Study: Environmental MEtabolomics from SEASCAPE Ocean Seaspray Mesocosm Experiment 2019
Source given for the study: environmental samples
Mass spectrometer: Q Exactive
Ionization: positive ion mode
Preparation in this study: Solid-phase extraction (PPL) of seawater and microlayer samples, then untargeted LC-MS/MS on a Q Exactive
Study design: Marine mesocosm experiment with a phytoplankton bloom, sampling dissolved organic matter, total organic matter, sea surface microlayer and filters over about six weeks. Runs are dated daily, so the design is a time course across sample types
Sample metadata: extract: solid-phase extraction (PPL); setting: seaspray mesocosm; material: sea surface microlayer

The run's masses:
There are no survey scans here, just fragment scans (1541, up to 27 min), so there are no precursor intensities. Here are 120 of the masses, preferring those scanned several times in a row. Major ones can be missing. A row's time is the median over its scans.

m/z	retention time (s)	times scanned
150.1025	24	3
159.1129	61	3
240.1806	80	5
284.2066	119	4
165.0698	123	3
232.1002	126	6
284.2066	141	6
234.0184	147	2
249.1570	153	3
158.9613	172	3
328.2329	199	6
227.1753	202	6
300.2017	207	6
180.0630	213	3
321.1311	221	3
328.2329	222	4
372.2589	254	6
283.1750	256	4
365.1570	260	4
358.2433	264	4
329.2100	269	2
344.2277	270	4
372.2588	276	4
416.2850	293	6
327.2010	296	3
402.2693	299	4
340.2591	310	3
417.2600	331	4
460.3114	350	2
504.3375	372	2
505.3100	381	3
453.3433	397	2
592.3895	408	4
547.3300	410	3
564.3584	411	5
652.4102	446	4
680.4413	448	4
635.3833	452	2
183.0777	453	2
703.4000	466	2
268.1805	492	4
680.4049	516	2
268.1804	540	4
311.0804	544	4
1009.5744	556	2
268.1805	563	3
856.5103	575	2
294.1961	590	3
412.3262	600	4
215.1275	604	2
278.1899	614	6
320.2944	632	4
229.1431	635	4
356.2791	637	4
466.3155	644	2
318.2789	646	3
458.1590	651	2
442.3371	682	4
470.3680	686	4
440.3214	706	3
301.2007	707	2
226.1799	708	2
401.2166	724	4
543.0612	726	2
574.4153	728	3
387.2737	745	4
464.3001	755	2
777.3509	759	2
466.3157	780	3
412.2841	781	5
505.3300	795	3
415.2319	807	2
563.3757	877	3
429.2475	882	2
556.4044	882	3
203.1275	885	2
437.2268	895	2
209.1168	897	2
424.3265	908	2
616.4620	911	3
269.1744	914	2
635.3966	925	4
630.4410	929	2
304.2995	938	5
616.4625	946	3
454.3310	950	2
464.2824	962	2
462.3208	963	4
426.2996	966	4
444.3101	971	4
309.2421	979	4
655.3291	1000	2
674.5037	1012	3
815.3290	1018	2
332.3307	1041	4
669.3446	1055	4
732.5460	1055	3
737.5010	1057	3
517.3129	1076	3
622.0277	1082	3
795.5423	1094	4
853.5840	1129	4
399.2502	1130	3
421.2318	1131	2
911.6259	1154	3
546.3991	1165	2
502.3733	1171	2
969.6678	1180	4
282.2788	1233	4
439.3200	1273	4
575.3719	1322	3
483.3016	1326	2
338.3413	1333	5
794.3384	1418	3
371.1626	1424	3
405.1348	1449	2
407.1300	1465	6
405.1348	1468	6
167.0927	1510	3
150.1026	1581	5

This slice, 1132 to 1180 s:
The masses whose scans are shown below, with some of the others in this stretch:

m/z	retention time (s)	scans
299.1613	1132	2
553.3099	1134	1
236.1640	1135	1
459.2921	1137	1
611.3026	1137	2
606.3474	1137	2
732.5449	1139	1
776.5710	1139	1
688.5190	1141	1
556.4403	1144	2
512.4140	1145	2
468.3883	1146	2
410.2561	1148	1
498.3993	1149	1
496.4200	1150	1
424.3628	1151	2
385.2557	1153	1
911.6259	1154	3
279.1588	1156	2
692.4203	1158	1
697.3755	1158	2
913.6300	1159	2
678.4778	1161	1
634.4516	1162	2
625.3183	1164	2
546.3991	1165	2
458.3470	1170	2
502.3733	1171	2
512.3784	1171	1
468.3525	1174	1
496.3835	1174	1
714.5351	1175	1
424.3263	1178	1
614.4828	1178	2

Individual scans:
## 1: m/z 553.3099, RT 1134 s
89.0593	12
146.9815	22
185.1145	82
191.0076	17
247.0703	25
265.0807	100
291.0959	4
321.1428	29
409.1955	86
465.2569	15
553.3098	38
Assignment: Ion C24H51NaO10P+, likely [M+Na]+ of C24H51O10P; structure open. Confidence 0.84. Likely class: Organic phosphoric acids and derivatives.
Possible structures for C24H51O10P [M+Na]+ (probability):
  0.48 tris[2-(2-butoxyethoxy)ethyl] phosphate, CCCCOCCOCCOP(=O)(OCCOCCOCCCC)OCCOCCOCCCC
  0.03 tris[1-(1-butoxyethoxy)ethyl] phosphate, CCCCOC(C)OC(C)OP(=O)(OC(C)OC(C)OCCCC)OC(C)OC(C)OCCCC
  0.03 CC(C)COCCOCCOP(=O)(OCCOCCOCC(C)C)OCCOCCOCC(C)C (in silico)
  0.46 not listed
Peaks:
  553.3098 C24H51NaO10P+ precursor
  465.2569 C20H43NaO8P+ loss of C4H8O2
  409.1955 C16H35NaO8P+
  321.1428 C12H27NaO6P+
  265.0807 C8H19NaO6P+
  247.0703 C8H17NaO5P+
  191.0076 C4H9NaO5P+
  185.1145 C8H18NaO3+
  146.9815 C2H5NaO4P+
  89.0593 C4H9O2+

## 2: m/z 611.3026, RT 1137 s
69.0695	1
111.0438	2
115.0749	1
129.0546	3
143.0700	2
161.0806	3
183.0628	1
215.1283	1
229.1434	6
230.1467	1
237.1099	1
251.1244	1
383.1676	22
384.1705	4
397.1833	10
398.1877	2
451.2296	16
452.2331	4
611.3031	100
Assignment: Ion formula probably C29H48NaO12+. Confidence 0.88.
Peaks:
  611.3031 C29H48NaO12+ precursor
  451.2296 C22H36NaO8+
  397.1833 C18H30NaO8+
  383.1676 C17H28NaO8+
  229.1434 C12H21O4+
  215.1283 C11H19O4+
  183.0628 C7H12NaO4+
  161.0806 C7H13O4+
  143.0700 C7H11O3+
  129.0546 C6H9O3+
  111.0438 C6H7O2+

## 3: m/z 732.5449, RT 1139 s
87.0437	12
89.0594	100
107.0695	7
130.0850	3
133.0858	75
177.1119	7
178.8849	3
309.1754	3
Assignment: Tentatively CCCCCCCCCCCCOCCOCCOCCOCCOCCOCCOCCOCCOCCOCCOCCOCCO or a related isomer (C36H74O13, [M+NH4]+). Confidence 0.57. Likely class: Organooxygen compounds.
Peaks:
  177.1119 C8H17O4+
  133.0858 C6H13O3+
  107.0695 C4H11O3+
  89.0594 C4H9O2+
  87.0437 C4H7O2+

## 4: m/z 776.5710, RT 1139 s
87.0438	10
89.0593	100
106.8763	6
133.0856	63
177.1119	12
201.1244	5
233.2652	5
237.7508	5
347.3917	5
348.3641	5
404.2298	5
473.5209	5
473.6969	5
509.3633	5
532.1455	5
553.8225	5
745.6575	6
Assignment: Ion formula probably C38H82NO14+. The call may need more than this one scan. Confidence 0.69.
Possible structures for C38H78O14 [M+NH4]+ (probability):
  0.23 CCCCCCCCCCCCOCCOCCOCCOCCOCCOCCOCCOCCOCCOCCOCCOCCOCCO
  0.77 not listed
Peaks:
  177.1119 C8H17O4+
  133.0856 C6H13O3+
  89.0593 C4H9O2+
  87.0438 C4H7O2+

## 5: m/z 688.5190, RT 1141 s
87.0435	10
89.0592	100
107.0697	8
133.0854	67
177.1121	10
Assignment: Ion C34H74NO12+, likely [M+NH4]+ of C34H70O12; structure open. Confidence 0.86. Likely class: Organooxygen compounds.
Possible structures for C34H70O12 [M+NH4]+ (probability):
  0.36 CCCCCCCCCCCCOCCOCCOCCOCCOCCOCCOCCOCCOCCOCCOCCO
  0.04 CCCCCCCCCCC(C)OCCOCCOCCOCCOCCOCCOCCOCCOCCOCCOCCO (in silico)
  0.60 not listed
Peaks:
  177.1121 C8H17O4+
  133.0854 C6H13O3+
  107.0697 C4H11O3+
  89.0592 C4H9O2+
  87.0435 C4H7O2+

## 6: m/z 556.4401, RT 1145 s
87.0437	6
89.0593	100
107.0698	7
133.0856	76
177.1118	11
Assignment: Likely Octaethylene glycol monododecyl ether, CCCCCCCCCCCCOCCOCCOCCOCCOCCOCCOCCOCCO or a close isomer (C28H58O9, [M+NH4]+). Confidence 0.72. Likely class: Organooxygen compounds.
Peaks:
  177.1118 C8H17O4+
  133.0856 C6H13O3+
  107.0698 C4H11O3+
  89.0593 C4H9O2+
  87.0437 C4H7O2+

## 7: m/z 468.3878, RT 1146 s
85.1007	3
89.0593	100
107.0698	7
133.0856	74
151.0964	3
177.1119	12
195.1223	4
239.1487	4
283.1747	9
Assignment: Ion C24H54NO7+, likely [M+NH4]+ of C24H50O7; structure open. Confidence 0.83. Likely class: Organooxygen compounds.
Possible structures for C24H50O7 [M+NH4]+ (probability):
  0.38 Hexaethylene glycol monododecyl ether, CCCCCCCCCCCCOCCOCCOCCOCCOCCOCCO
  0.05 CCCCCCCCCCC(C)OCCOCCOCCOCCOCCOCCO (in silico)
  0.57 not listed
Peaks:
  283.1747 C12H27O7+
  107.0698 C4H11O3+

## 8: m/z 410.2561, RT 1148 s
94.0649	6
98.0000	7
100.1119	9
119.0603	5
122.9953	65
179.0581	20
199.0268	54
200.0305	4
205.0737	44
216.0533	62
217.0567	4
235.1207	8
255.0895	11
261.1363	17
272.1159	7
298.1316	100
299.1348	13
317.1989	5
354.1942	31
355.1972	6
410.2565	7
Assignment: Ion formula probably C21H37N3O3P+. Confidence 0.59.
Peaks:
  410.2565 C21H37N3O3P+ precursor
  354.1942 C17H29N3O3P+ loss of C4H8
  317.1989 C15H30N2O3P+ loss of C6H7N
  298.1316 C13H21N3O3P+
  272.1159 C11H19N3O3P+
  261.1363 C11H22N2O3P+
  255.0895 C11H16N2O3P+
  235.1207 C9H20N2O3P+
  216.0533 C7H11N3O3P+
  205.0737 C7H14N2O3P+
  199.0268 C7H8N2O3P+
  179.0581 C5H12N2O3P+
  119.0603 C7H7N2+
  100.1119 C6H14N+
  94.0649 C6H8N+

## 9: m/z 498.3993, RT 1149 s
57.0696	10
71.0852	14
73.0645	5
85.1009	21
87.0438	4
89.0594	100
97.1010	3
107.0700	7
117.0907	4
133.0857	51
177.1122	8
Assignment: Tentatively CCCCCCCCCCCOCCOCCOCCOCCOCCOCCOCCO or a related isomer (C25H52O8, [M+NH4]+). Confidence 0.69. Likely class: Organooxygen compounds.
Peaks:
  177.1122 C8H17O4+
  133.0857 C6H13O3+
  107.0700 C4H11O3+
  89.0594 C4H9O2+
  87.0438 C4H7O2+
  85.1009 C6H13+
  73.0645 C4H9O+
  71.0852 C5H11+
  57.0696 C4H9+

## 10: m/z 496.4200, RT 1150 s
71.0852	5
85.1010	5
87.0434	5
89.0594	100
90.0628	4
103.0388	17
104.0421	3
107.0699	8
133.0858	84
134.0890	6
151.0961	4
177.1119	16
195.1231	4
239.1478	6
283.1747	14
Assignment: Ion C26H58NO7+, likely [M+NH4]+ of C26H54O7; structure open. Confidence 0.89.
Peaks:
  283.1747 C12H27O7+
  239.1478 C10H23O6+
  151.0961 C6H15O4+
  107.0699 C4H11O3+
  103.0388 C4H7O3+
  87.0434 C4H7O2+
  85.1010 C6H13+
  71.0852 C5H11+

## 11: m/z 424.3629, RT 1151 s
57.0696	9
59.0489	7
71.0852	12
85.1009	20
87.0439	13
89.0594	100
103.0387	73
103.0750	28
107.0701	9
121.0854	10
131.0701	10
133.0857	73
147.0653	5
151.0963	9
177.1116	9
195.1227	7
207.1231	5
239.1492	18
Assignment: Tentatively Laureth-5, CCCCCCCCCCCCOCCOCCOCCOCCOCCO or a related isomer (C22H46O6, [M+NH4]+). Confidence 0.61.
Peaks:
  239.1492 C10H23O6+
  207.1231 C9H19O5+
  195.1227 C8H19O5+
  151.0963 C6H15O4+
  147.0653 C6H11O4+
  131.0701 C6H11O3+
  121.0854 C5H13O3+
  107.0701 C4H11O3+
  103.0750 C5H11O2+
  103.0387 C4H7O3+
  87.0439 C4H7O2+
  85.1009 C6H13+
  71.0852 C5H11+
  59.0489 C3H7O+
  57.0696 C4H9+

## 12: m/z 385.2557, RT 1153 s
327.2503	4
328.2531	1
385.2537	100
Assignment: Tentatively 2-[2-[2-(2-undecoxyethoxy)ethoxy]ethoxy]acetic acid, CCCCCCCCCCCOCCOCCOCCOCC(=O)O or a related isomer (C19H38O6, [M+Na]+). Confidence 0.53.
Peaks:
  385.2537 C19H38NaO6+ precursor
  327.2503 C17H36NaO4+ loss of C2H2O2

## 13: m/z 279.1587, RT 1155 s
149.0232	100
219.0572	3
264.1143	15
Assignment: Ion C16H23O4+, likely [M+H]+ of C16H22O4; structure open. Confidence 0.98. Likely class: Benzene and substituted derivatives.
Peaks:
  149.0232 C8H5O3+

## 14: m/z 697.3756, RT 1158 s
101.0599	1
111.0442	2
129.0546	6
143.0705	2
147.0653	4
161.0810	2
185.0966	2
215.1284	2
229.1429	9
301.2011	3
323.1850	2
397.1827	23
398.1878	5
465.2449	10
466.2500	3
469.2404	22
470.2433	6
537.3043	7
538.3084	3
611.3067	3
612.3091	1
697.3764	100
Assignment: Ion formula probably C34H58NaO13+. Confidence 0.59.
Peaks:
  697.3764 C34H58NaO13+ precursor
  537.3043 C29H45O9+
  469.2404 C22H38NaO9+
  465.2449 C23H38NaO8+
  397.1827 C18H30NaO8+
  323.1850 C18H27O5+
  301.2011 C16H29O5+
  229.1429 C12H21O4+
  185.0966 C13H13O+
  161.0810 C7H13O4+
  147.0653 C6H11O4+
  143.0705 C7H11O3+
  129.0546 C6H9O3+
  111.0442 C6H7O2+
  101.0599 C5H9O2+

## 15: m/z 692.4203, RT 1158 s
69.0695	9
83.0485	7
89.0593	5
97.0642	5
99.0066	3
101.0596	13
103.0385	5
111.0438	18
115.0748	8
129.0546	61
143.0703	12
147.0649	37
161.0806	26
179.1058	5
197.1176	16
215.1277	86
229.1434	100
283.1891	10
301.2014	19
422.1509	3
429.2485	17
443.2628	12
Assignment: Small ions: 161.0806 C7H13O4+, 147.0649 C6H11O4+, 143.0703 C7H11O3+, 129.0546 C6H9O3+, 115.0748 C6H11O2+, 111.0438 C6H7O2+, 101.0596 C5H9O2+, 97.0642 C6H9O+, 89.0593 C4H9O2+, 83.0485 C5H7O+, 69.0695 C5H9+.

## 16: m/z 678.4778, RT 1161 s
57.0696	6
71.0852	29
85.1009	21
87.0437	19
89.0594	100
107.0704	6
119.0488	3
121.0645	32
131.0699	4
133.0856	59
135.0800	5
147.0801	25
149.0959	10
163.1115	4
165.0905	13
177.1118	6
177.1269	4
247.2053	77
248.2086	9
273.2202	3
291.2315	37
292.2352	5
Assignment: Tentatively CCCCCCCCCc1ccc(OCCOCCOCCOCCOCCOCCOCCOCCOCCOCCO)cc1 or a related isomer (C35H64O11, [M+NH4]+). Confidence 0.52.
Possible structures for C35H64O11 [M+NH4]+ (probability):
  0.17 CCCCCCCCCc1ccc(OCCOCCOCCOCCOCCOCCOCCOCCOCCOCCO)cc1
  0.14 CCCCCCC(C)(C)c1ccc(OCCOCCOCCOCCOCCOCCOCCOCCOCCOCCO)cc1
  0.06 CC(C)CC(C)CC(C)c1ccc(OCCOCCOCCOCCOCCOCCOCCOCCOCCOCCO)cc1
  0.63 not listed
Peaks:
  291.2315 C19H31O2+
  247.2053 C17H27O+
  177.1118 C8H17O4+
  165.0905 C10H13O2+
  163.1115 C11H15O+
  149.0959 C10H13O+
  147.0801 C10H11O+
  135.0800 C9H11O+
  133.0856 C6H13O3+
  121.0645 C8H9O+
  107.0704 C4H11O3+
  89.0594 C4H9O2+
  87.0437 C4H7O2+
  85.1009 C6H13+
  71.0852 C5H11+
  57.0696 C4H9+

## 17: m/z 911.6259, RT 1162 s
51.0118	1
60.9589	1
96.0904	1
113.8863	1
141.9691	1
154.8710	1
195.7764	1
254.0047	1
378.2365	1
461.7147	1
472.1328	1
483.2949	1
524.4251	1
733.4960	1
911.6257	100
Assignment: Ion formula probably C45H92NaO16+. This ion alone may not settle the call.

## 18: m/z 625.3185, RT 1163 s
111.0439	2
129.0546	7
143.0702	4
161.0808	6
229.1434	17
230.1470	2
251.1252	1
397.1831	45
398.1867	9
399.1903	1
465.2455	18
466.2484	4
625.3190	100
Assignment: Ion C30H50NaO12+, likely [M+Na]+ of C30H50O12; structure open. Confidence 0.98.
Peaks:
  625.3190 C30H50NaO12+ precursor
  465.2455 C23H38NaO8+
  397.1831 C18H30NaO8+
  229.1434 C12H21O4+
  161.0808 C7H13O4+
  143.0702 C7H11O3+
  129.0546 C6H9O3+
  111.0439 C6H7O2+

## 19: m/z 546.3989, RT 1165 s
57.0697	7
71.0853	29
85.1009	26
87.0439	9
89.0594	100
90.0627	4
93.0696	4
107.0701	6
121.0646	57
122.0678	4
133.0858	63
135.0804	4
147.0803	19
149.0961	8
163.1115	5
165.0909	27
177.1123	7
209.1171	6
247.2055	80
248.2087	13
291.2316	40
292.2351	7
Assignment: Tentatively CCCCCCCCCc1ccc(OCCOCCOCCOCCOCCOCCOCCO)cc1 or a related isomer (C29H52O8, [M+NH4]+). Confidence 0.52. Likely class: Benzene and substituted derivatives.
Possible structures for C29H52O8 [M+NH4]+ (probability):
  0.22 CCCCCCCCCc1ccc(OCCOCCOCCOCCOCCOCCOCCO)cc1
  0.18 CCCCCCC(C)(C)c1ccc(OCCOCCOCCOCCOCCOCCOCCO)cc1
  0.60 not listed
Peaks:
  291.2316 C19H31O2+
  247.2055 C17H27O+
  209.1171 C12H17O3+
  165.0909 C10H13O2+
  163.1115 C11H15O+
  149.0961 C10H13O+
  147.0803 C10H11O+
  121.0646 C8H9O+
  107.0701 C4H11O3+
  93.0696 C7H9+
  87.0439 C4H7O2+
  85.1009 C6H13+
  71.0853 C5H11+
  57.0697 C4H9+

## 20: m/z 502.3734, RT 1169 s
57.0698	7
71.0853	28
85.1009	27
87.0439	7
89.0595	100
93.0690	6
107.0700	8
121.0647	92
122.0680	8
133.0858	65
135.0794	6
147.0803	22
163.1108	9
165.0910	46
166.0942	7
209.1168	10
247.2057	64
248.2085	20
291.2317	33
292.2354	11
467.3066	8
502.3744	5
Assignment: Ion C27H52NO7+, likely [M+NH4]+ of C27H48O7; structure open. Confidence 0.95.
Possible structures for C27H48O7 [M+NH4]+ (probability):
  0.21 CCCCCCC(C)(C)c1ccc(OCCOCCOCCOCCOCCOCCO)cc1
  0.14 CCCCCCCCCc1ccc(OCCOCCOCCOCCOCCOCCO)cc1
  0.65 not listed
Peaks:
  502.3744 C27H52NO7+ precursor
  247.2057 C17H27O+
  209.1168 C12H17O3+
  165.0910 C10H13O2+
  163.1108 C11H15O+
  147.0803 C10H11O+
  135.0794 C9H11O+
  121.0647 C8H9O+
  107.0700 C4H11O3+
  93.0690 C7H9+
  87.0439 C4H7O2+
  85.1009 C6H13+
  71.0853 C5H11+
  57.0698 C4H9+

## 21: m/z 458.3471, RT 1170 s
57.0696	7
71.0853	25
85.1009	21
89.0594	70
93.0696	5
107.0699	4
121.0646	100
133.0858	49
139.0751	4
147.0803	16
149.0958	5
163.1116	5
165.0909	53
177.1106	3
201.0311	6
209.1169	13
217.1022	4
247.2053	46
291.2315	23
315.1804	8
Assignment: Tentatively CCCCCCCCCc1ccc(OCCOCCOCCOCCOCCO)cc1 or a related isomer (C25H44O6, [M+NH4]+). Confidence 0.51.
Possible structures for C25H44O6 [M+NH4]+ (probability):
  0.17 CCCCCCCCCc1ccc(OCCOCCOCCOCCOCCO)cc1
  0.13 CCCCCCC(C)(C)c1ccc(OCCOCCOCCOCCOCCO)cc1
  0.70 not listed
Peaks:
  315.1804 C16H27O6+
  247.2053 C17H27O+
  209.1169 C12H17O3+
  165.0909 C10H13O2+
  163.1116 C11H15O+
  149.0958 C10H13O+
  147.0803 C10H11O+
  139.0751 C8H11O2+
  121.0646 C8H9O+
  107.0699 C4H11O3+
  93.0696 C7H9+
  85.1009 C6H13+
  71.0853 C5H11+
  57.0696 C4H9+

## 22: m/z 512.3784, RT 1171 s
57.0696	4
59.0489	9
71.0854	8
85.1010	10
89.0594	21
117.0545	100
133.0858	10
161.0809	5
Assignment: Likely CCCCCCCCCCOCCOCCOCCOCCOCCOCCOCC(=O)OC or a close isomer (C25H50O9, [M+NH4]+). Confidence 0.73. Likely class: Carboxylic acids and derivatives.
Peaks:
  161.0809 C7H13O4+
  133.0858 C6H13O3+
  117.0545 C5H9O3+
  89.0594 C4H9O2+
  85.1010 C6H13+
  71.0854 C5H11+
  59.0489 C3H7O+
  57.0696 C4H9+

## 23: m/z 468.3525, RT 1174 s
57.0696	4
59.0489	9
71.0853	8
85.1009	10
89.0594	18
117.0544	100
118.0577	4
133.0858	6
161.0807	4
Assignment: Likely CCCCCCCCCCOCCOCCOCCOCCOCCOCC(=O)OC or a close isomer (C23H46O8, [M+NH4]+). Confidence 0.74.
Peaks:
  161.0807 C7H13O4+
  133.0858 C6H13O3+
  117.0544 C5H9O3+
  89.0594 C4H9O2+
  85.1009 C6H13+
  71.0853 C5H11+
  59.0489 C3H7O+

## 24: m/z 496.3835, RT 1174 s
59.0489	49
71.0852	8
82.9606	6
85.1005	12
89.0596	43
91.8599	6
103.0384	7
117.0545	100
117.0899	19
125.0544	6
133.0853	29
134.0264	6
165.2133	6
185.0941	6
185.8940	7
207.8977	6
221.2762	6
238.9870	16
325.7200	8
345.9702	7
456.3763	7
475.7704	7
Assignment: Tentatively CCCCCCCCCCCCOCCOCCOCCOCCOCCOCC(=O)OC or a related isomer (C25H50O8, [M+NH4]+). Confidence 0.51. Likely class: Carboxylic acids and derivatives.
Possible structures for C25H50O8 [M+NH4]+ (probability):
  0.32 CCCCCCCCCCCCOCCOCCOCCOCCOCCOCC(=O)OC
  0.68 not listed
Peaks:
  133.0853 C6H13O3+
  117.0899 C6H13O2+
  117.0545 C5H9O3+
  103.0384 C4H7O3+
  89.0596 C4H9O2+
  85.1005 C6H13+
  71.0852 C5H11+
  59.0489 C3H7O+

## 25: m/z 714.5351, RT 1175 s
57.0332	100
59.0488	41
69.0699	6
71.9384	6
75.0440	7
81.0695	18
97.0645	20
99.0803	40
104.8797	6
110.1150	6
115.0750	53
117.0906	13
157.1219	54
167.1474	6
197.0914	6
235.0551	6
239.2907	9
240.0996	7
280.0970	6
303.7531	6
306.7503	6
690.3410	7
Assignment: Ion formula probably C36H76NO12+. Confidence 0.57.
Possible structures for C36H72O12 [M+NH4]+ (probability):
  0.14 C=CCOCC(C)OCC(C)OCC(C)OCC(C)OCC(C)OCC(C)OCC(C)OCC(C)OCC(C)OCC(C)OCC(C)O (in silico)
  0.86 not listed
Peaks:
  157.1219 C9H17O2+
  117.0906 C6H13O2+
  115.0750 C6H11O2+
  99.0803 C6H11O+
  97.0645 C6H9O+
  81.0695 C6H9+
  75.0440 C3H7O2+
  69.0699 C5H9+
  59.0488 C3H7O+
  57.0332 C3H5O+

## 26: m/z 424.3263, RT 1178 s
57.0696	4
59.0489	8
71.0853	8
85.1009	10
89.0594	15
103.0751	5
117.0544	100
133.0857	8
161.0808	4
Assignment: Likely CCCCCCCCCCOCCOCCOCCOCCOCC(=O)OC or a close isomer (C21H42O7, [M+NH4]+). Confidence 0.71. Likely class: Carboxylic acids and derivatives.
Peaks:
  133.0857 C6H13O3+
  117.0544 C5H9O3+
  103.0751 C5H11O2+
  89.0594 C4H9O2+
  85.1009 C6H13+
  71.0853 C5H11+
  59.0489 C3H7O+

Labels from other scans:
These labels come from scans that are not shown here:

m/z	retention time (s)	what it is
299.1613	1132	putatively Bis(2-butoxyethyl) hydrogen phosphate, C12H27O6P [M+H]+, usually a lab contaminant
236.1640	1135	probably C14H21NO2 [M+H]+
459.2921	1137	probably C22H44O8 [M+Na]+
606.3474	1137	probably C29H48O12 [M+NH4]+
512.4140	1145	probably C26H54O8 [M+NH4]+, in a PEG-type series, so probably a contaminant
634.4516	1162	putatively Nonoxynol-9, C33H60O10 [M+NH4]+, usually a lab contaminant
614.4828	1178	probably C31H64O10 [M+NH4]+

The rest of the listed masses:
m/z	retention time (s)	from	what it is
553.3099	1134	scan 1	probably C24H51O10P [M+Na]+
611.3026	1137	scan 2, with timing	probably [M+Na]+ of the molecule that gives 606.3474 (C29H48O12)
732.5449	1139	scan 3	tentatively CCCCCCCCCCCCOCCOCCOCCOCCOCCOCCOCCOCCOCCOCCOCCOCCO or an isomer, C36H74O13 [M+NH4]+, usually a lab contaminant
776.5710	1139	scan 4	tentatively C38H82NO14+
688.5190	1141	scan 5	probably C34H70O12 [M+NH4]+
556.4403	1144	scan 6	likely Octaethylene glycol monododecyl ether or an isomer, C28H58O9 [M+NH4]+, usually a lab contaminant
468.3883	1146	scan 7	probably C24H50O7 [M+NH4]+, in a PEG-type series, so probably a contaminant
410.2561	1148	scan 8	tentatively C21H37N3O3P+
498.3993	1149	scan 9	tentatively CCCCCCCCCCCOCCOCCOCCOCCOCCOCCOCCO or an isomer, C25H52O8 [M+NH4]+, usually a lab contaminant
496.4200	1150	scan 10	probably C26H54O7 [M+NH4]+
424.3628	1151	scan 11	tentatively Laureth-5 or an isomer, C22H46O6 [M+NH4]+, usually a lab contaminant
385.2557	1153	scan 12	tentatively 2-[2-[2-(2-undecoxyethoxy)ethoxy]ethoxy]acetic acid or an isomer, C19H38O6 [M+Na]+, usually a lab contaminant
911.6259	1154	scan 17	tentatively C45H92NaO16+
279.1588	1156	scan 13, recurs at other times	probably C16H22O4 [M+H]+ (perhaps background, or a peak's tail)
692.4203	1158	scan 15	unassigned
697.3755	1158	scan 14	tentatively C34H58NaO13+
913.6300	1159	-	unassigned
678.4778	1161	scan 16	tentatively CCCCCCCCCc1ccc(OCCOCCOCCOCCOCCOCCOCCOCCOCCOCCO)cc1 or an isomer, C35H64O11 [M+NH4]+, usually a lab contaminant
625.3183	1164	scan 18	probably C30H50O12 [M+Na]+
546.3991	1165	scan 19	tentatively CCCCCCCCCc1ccc(OCCOCCOCCOCCOCCOCCOCCO)cc1 or an isomer, C29H52O8 [M+NH4]+, usually a lab contaminant
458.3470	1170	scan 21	tentatively CCCCCCCCCc1ccc(OCCOCCOCCOCCOCCO)cc1 or an isomer, C25H44O6 [M+NH4]+, usually a lab contaminant
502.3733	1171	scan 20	probably C27H48O7 [M+NH4]+
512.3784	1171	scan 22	likely CCCCCCCCCCOCCOCCOCCOCCOCCOCCOCC(=O)OC or an isomer, C25H50O9 [M+NH4]+, usually a lab contaminant
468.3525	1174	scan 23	likely CCCCCCCCCCOCCOCCOCCOCCOCCOCC(=O)OC or an isomer, C23H46O8 [M+NH4]+, usually a lab contaminant
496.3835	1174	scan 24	tentatively CCCCCCCCCCCCOCCOCCOCCOCCOCCOCC(=O)OC or an isomer, C25H50O8 [M+NH4]+, usually a lab contaminant
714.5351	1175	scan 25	tentatively C36H76NO12+
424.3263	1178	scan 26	likely CCCCCCCCCCOCCOCCOCCOCCOCC(=O)OC or an isomer, C21H42O7 [M+NH4]+, usually a lab contaminant

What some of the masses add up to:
- At 1137 s, 2 masses probably come from one molecule, C29H48O12: 606.3474 [M+NH4]+ and 611.3026 [M+Na]+.